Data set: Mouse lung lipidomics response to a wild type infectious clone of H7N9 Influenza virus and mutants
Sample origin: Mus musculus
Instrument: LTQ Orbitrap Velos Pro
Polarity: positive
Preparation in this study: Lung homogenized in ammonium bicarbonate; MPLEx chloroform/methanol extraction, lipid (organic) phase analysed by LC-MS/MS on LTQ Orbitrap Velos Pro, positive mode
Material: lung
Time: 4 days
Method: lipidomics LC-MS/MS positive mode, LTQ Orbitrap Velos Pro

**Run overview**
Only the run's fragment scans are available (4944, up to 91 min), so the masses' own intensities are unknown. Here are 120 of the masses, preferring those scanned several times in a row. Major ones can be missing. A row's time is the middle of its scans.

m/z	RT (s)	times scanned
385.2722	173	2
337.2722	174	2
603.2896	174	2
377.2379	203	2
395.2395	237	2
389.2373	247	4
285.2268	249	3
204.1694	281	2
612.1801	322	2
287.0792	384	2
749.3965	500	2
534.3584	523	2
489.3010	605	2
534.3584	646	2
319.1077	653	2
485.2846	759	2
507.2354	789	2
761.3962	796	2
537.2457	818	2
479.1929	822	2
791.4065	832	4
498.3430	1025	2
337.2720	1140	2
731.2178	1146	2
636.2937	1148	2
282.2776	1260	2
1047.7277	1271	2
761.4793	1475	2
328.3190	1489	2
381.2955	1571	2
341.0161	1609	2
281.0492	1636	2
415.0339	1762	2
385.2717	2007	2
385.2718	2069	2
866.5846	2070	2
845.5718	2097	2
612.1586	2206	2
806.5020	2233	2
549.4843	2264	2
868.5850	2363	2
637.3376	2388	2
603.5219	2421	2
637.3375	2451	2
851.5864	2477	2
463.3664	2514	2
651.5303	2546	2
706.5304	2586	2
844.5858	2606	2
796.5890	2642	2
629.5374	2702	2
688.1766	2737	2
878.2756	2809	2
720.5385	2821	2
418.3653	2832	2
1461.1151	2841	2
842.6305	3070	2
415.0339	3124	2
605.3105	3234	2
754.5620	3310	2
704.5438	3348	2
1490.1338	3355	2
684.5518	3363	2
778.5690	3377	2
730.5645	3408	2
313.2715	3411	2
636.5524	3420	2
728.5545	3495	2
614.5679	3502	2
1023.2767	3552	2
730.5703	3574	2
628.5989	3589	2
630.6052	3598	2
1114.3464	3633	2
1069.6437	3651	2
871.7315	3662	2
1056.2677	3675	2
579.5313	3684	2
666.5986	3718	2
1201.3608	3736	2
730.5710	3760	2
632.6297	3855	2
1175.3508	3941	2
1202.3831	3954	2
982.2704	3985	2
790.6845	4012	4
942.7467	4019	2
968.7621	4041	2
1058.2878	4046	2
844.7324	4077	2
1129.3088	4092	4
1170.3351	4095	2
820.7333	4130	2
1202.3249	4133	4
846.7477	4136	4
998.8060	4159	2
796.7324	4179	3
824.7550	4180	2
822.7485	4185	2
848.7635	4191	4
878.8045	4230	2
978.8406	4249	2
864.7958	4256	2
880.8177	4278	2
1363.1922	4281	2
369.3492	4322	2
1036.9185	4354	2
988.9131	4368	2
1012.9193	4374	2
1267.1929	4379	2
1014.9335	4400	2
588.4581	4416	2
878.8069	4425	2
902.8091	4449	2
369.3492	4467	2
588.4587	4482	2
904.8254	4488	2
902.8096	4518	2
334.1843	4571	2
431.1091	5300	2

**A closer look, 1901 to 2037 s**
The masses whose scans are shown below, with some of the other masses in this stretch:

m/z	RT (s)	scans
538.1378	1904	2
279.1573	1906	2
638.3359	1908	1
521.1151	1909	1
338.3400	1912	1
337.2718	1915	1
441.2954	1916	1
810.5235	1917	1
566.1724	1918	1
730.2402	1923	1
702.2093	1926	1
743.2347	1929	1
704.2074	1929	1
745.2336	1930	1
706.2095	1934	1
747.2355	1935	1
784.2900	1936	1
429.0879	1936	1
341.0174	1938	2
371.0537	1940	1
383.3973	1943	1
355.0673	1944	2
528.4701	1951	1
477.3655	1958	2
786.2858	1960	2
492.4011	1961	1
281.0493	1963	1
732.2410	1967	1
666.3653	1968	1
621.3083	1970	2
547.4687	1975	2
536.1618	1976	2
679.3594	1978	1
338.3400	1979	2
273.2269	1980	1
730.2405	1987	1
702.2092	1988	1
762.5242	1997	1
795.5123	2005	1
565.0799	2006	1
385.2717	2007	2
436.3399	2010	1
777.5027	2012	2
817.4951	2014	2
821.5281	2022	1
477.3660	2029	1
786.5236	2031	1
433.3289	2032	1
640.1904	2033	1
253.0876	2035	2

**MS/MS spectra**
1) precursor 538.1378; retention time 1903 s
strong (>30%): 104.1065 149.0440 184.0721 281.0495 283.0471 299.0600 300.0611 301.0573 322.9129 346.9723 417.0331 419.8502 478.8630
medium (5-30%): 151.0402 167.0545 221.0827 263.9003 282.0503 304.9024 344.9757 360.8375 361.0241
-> Low-mass fragments fit 149.0440 C5H9O5+, 104.1065 C5H14NO+. Possible markers: 104.1065 (choline).

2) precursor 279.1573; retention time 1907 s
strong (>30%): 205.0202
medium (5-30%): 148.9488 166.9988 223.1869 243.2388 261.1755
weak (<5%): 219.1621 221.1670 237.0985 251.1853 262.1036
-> The ion is C16H23O4+. A better scan would help confirm this. Some main peaks are unassigned, so the spectrum may be mixed.

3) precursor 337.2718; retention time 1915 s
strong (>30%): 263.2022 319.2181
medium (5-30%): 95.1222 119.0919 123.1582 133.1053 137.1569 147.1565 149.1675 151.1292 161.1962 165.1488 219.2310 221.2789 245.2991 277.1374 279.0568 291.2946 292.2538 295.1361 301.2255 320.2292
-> Ion formula probably C21H37O3+. Some main peaks are unassigned, so the spectrum may be mixed.

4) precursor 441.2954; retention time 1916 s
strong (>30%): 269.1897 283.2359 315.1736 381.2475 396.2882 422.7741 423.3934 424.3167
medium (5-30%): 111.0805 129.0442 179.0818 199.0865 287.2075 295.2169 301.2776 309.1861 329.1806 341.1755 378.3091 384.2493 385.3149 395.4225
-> Low-mass fragments fit 129.0442 C8H5N2+, 111.0805 C7H11O+.

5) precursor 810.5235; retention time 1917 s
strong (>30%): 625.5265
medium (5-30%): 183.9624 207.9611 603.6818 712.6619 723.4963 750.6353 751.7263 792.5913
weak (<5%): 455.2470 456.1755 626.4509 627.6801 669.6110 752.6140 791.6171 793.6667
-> Assigned ions: 626.4509 C35H65NO6P+, 625.5265 C38H74O4P+, 183.9624 C2H3NO7P+. Ion formula probably C44H77NO10P+. Estimated probability 0.52.

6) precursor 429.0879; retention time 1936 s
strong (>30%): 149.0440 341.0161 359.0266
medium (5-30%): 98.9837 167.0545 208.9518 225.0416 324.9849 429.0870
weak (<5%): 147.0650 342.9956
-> Likely siloxane background ion. Estimated probability 0.95.

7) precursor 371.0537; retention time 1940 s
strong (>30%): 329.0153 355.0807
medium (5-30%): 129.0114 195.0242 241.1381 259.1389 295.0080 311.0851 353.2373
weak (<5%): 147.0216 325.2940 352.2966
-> Likely metal adduct ion. A better scan would help confirm this. Estimated probability 0.58.

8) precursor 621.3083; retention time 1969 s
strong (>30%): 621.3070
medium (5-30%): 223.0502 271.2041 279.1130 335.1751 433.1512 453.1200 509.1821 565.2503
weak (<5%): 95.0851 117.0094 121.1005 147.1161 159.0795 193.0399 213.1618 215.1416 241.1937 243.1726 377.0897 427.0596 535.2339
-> Assigned product ions: 509.1821 C25H35O7P2+, 433.1512 C19H31O7P2+, 335.1751 C19H28O3P+, 271.2041 C19H27O+. Likely formula C33H50O7P2 ([M+H]+, ion C33H51O7P2+). Estimated probability 0.94.

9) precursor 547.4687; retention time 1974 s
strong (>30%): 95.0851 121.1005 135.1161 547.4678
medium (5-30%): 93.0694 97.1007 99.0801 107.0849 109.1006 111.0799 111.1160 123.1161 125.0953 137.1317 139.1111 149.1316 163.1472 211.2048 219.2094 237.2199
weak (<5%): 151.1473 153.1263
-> Assigned ions: 237.2199 C16H29O+, 135.1161 C10H15+, 123.1161 C9H15+, 121.1005 C9H13+, 109.1006 C8H13+, 95.0851 C7H11+. The ion is C35H63O4+. Estimated probability 0.97.

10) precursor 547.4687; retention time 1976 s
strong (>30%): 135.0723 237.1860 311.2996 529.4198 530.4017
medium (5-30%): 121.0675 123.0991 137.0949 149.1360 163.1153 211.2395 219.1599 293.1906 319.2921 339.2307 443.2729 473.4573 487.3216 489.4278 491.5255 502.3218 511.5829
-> The ion is C35H63O4+. A better scan would help confirm this.

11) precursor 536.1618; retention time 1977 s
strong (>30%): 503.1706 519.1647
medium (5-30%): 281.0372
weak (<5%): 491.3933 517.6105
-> Likely siloxane background ion. A better scan would help confirm this. Estimated probability 0.93.

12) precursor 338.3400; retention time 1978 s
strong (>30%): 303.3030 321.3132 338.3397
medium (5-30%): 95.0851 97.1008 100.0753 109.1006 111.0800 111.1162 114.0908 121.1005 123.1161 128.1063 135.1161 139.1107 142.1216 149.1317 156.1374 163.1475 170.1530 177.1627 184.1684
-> Assigned ions: 321.3132 C22H41O+, 303.3030 C22H39+, 135.1161 C10H15+, 111.1162 C8H15+, 97.1008 C7H13+, 95.0851 C7H11+. Likely formula C22H43NO ([M+H]+, ion C22H44NO+). Estimated probability 0.97.

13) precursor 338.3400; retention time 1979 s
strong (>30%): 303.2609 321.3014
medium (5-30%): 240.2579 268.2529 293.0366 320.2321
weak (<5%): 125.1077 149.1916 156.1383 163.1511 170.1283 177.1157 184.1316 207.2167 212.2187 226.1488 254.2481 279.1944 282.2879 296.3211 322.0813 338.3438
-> Ion formula probably C22H44NO+.

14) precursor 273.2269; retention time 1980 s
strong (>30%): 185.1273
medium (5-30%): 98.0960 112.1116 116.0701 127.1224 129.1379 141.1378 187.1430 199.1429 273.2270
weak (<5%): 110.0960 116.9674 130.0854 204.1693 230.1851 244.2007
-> Assigned ions: 199.1429 C10H19N2O2+, 187.1430 C9H19N2O2+, 185.1273 C9H17N2O2+, 129.1379 C7H17N2+, 127.1224 C7H15N2+, 116.0701 C5H10NO2+. Likely formula C13H28N4O2 ([M+H]+, ion C13H29N4O2+). Estimated probability 0.70.

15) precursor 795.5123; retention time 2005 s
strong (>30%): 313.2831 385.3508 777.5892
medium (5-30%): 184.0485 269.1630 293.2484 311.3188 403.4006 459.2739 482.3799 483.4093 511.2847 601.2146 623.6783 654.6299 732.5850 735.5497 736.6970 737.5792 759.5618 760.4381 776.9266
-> The ion is C44H76O10P+. A better scan would help confirm this. Some main peaks are unassigned, so the spectrum may be mixed.

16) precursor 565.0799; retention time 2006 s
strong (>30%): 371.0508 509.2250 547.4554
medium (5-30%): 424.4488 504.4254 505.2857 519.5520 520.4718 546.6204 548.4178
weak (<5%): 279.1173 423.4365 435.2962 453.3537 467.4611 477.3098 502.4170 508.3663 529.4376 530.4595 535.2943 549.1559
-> Ion formula probably C16H27N2O16P2+.

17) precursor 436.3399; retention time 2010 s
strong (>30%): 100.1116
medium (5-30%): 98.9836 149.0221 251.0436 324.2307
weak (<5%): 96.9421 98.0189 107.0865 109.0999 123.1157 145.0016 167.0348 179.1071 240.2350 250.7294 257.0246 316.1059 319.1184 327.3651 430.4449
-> Low-mass fragments fit 100.1116 C6H14N+. Tentative formulas, best first: C26H46NO4+ 0.25.

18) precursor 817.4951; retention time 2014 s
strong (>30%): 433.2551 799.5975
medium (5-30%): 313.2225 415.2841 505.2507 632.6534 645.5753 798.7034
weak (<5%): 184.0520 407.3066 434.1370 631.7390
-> Ion formula probably C44H75NaO10P+.

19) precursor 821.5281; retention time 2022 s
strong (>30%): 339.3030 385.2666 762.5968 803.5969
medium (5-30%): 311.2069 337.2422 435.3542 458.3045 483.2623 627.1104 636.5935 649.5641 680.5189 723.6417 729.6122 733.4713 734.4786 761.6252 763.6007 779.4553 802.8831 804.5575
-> Ion formula probably C46H78O10P+. A better scan would help confirm this. Some main peaks are unassigned, so the spectrum may be mixed.

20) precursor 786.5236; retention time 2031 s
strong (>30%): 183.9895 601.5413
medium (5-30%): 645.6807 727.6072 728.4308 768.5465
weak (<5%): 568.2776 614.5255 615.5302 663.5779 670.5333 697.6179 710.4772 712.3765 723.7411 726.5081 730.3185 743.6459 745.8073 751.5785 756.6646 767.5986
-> Ion formula probably C42H77NO10P+. Estimated probability 0.59.

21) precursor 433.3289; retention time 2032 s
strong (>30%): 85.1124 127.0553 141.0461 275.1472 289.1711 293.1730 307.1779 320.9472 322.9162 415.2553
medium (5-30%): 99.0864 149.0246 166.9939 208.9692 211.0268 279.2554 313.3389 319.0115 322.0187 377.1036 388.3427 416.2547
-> Ion formula probably C27H45O4+. Some main peaks are unassigned, so the spectrum may be mixed.

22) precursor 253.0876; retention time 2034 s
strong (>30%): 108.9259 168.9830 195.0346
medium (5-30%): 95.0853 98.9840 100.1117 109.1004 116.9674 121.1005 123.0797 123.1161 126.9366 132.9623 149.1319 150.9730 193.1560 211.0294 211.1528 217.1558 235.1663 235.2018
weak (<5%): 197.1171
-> Low-mass fragments fit 149.1319 C11H17+, 123.1161 C9H15+, 121.1005 C9H13+, 109.1004 C8H13+, 95.0853 C7H11+.

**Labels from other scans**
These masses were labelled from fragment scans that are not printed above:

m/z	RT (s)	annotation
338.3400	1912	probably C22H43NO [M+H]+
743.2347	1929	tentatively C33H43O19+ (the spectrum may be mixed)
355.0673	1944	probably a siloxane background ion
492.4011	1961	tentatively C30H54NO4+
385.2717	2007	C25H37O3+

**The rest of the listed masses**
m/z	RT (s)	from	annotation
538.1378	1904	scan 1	unlabelled
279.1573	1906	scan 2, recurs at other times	probably C16H23O4+ (the spectrum may be mixed) (perhaps background, or a peak's tail)
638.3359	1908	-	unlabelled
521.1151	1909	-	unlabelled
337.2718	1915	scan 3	tentatively C21H37O3+ (the spectrum may be mixed)
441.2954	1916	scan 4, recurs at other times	unlabelled (perhaps background, or a peak's tail)
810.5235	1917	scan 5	tentatively C44H77NO10P+
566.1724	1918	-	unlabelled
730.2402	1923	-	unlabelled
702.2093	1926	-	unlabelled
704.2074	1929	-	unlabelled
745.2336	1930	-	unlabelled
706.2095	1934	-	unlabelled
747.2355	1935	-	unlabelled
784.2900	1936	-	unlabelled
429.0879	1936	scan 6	probably a siloxane background ion
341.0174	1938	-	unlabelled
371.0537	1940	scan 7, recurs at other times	probably a metal adduct ion (perhaps background, or a peak's tail)
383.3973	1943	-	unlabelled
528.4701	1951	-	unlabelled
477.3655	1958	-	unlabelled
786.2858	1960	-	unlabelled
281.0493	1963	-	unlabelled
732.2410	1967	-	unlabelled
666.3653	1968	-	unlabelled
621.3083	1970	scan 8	probably C33H50O7P2 [M+H]+
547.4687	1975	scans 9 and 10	C35H63O4+
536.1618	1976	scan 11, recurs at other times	probably a siloxane background ion (perhaps background, or a peak's tail)
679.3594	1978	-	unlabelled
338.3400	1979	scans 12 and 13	probably C22H43NO [M+H]+
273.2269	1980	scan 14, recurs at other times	probably C13H28N4O2 [M+H]+ (perhaps background, or a peak's tail)
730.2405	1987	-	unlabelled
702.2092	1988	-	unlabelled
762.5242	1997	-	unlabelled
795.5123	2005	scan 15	probably C44H76O10P+ (the spectrum may be mixed)
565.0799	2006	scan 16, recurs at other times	tentatively C16H27N2O16P2+ (perhaps background, or a peak's tail)
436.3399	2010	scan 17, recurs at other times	unlabelled (perhaps background, or a peak's tail)
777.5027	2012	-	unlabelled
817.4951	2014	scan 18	tentatively C44H75NaO10P+
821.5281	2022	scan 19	tentatively C46H78O10P+ (the spectrum may be mixed)
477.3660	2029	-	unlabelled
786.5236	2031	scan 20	tentatively C42H77NO10P+
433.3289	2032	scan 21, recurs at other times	tentatively C27H45O4+ (the spectrum may be mixed) (perhaps background, or a peak's tail)
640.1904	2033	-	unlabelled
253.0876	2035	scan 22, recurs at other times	unlabelled (perhaps background, or a peak's tail)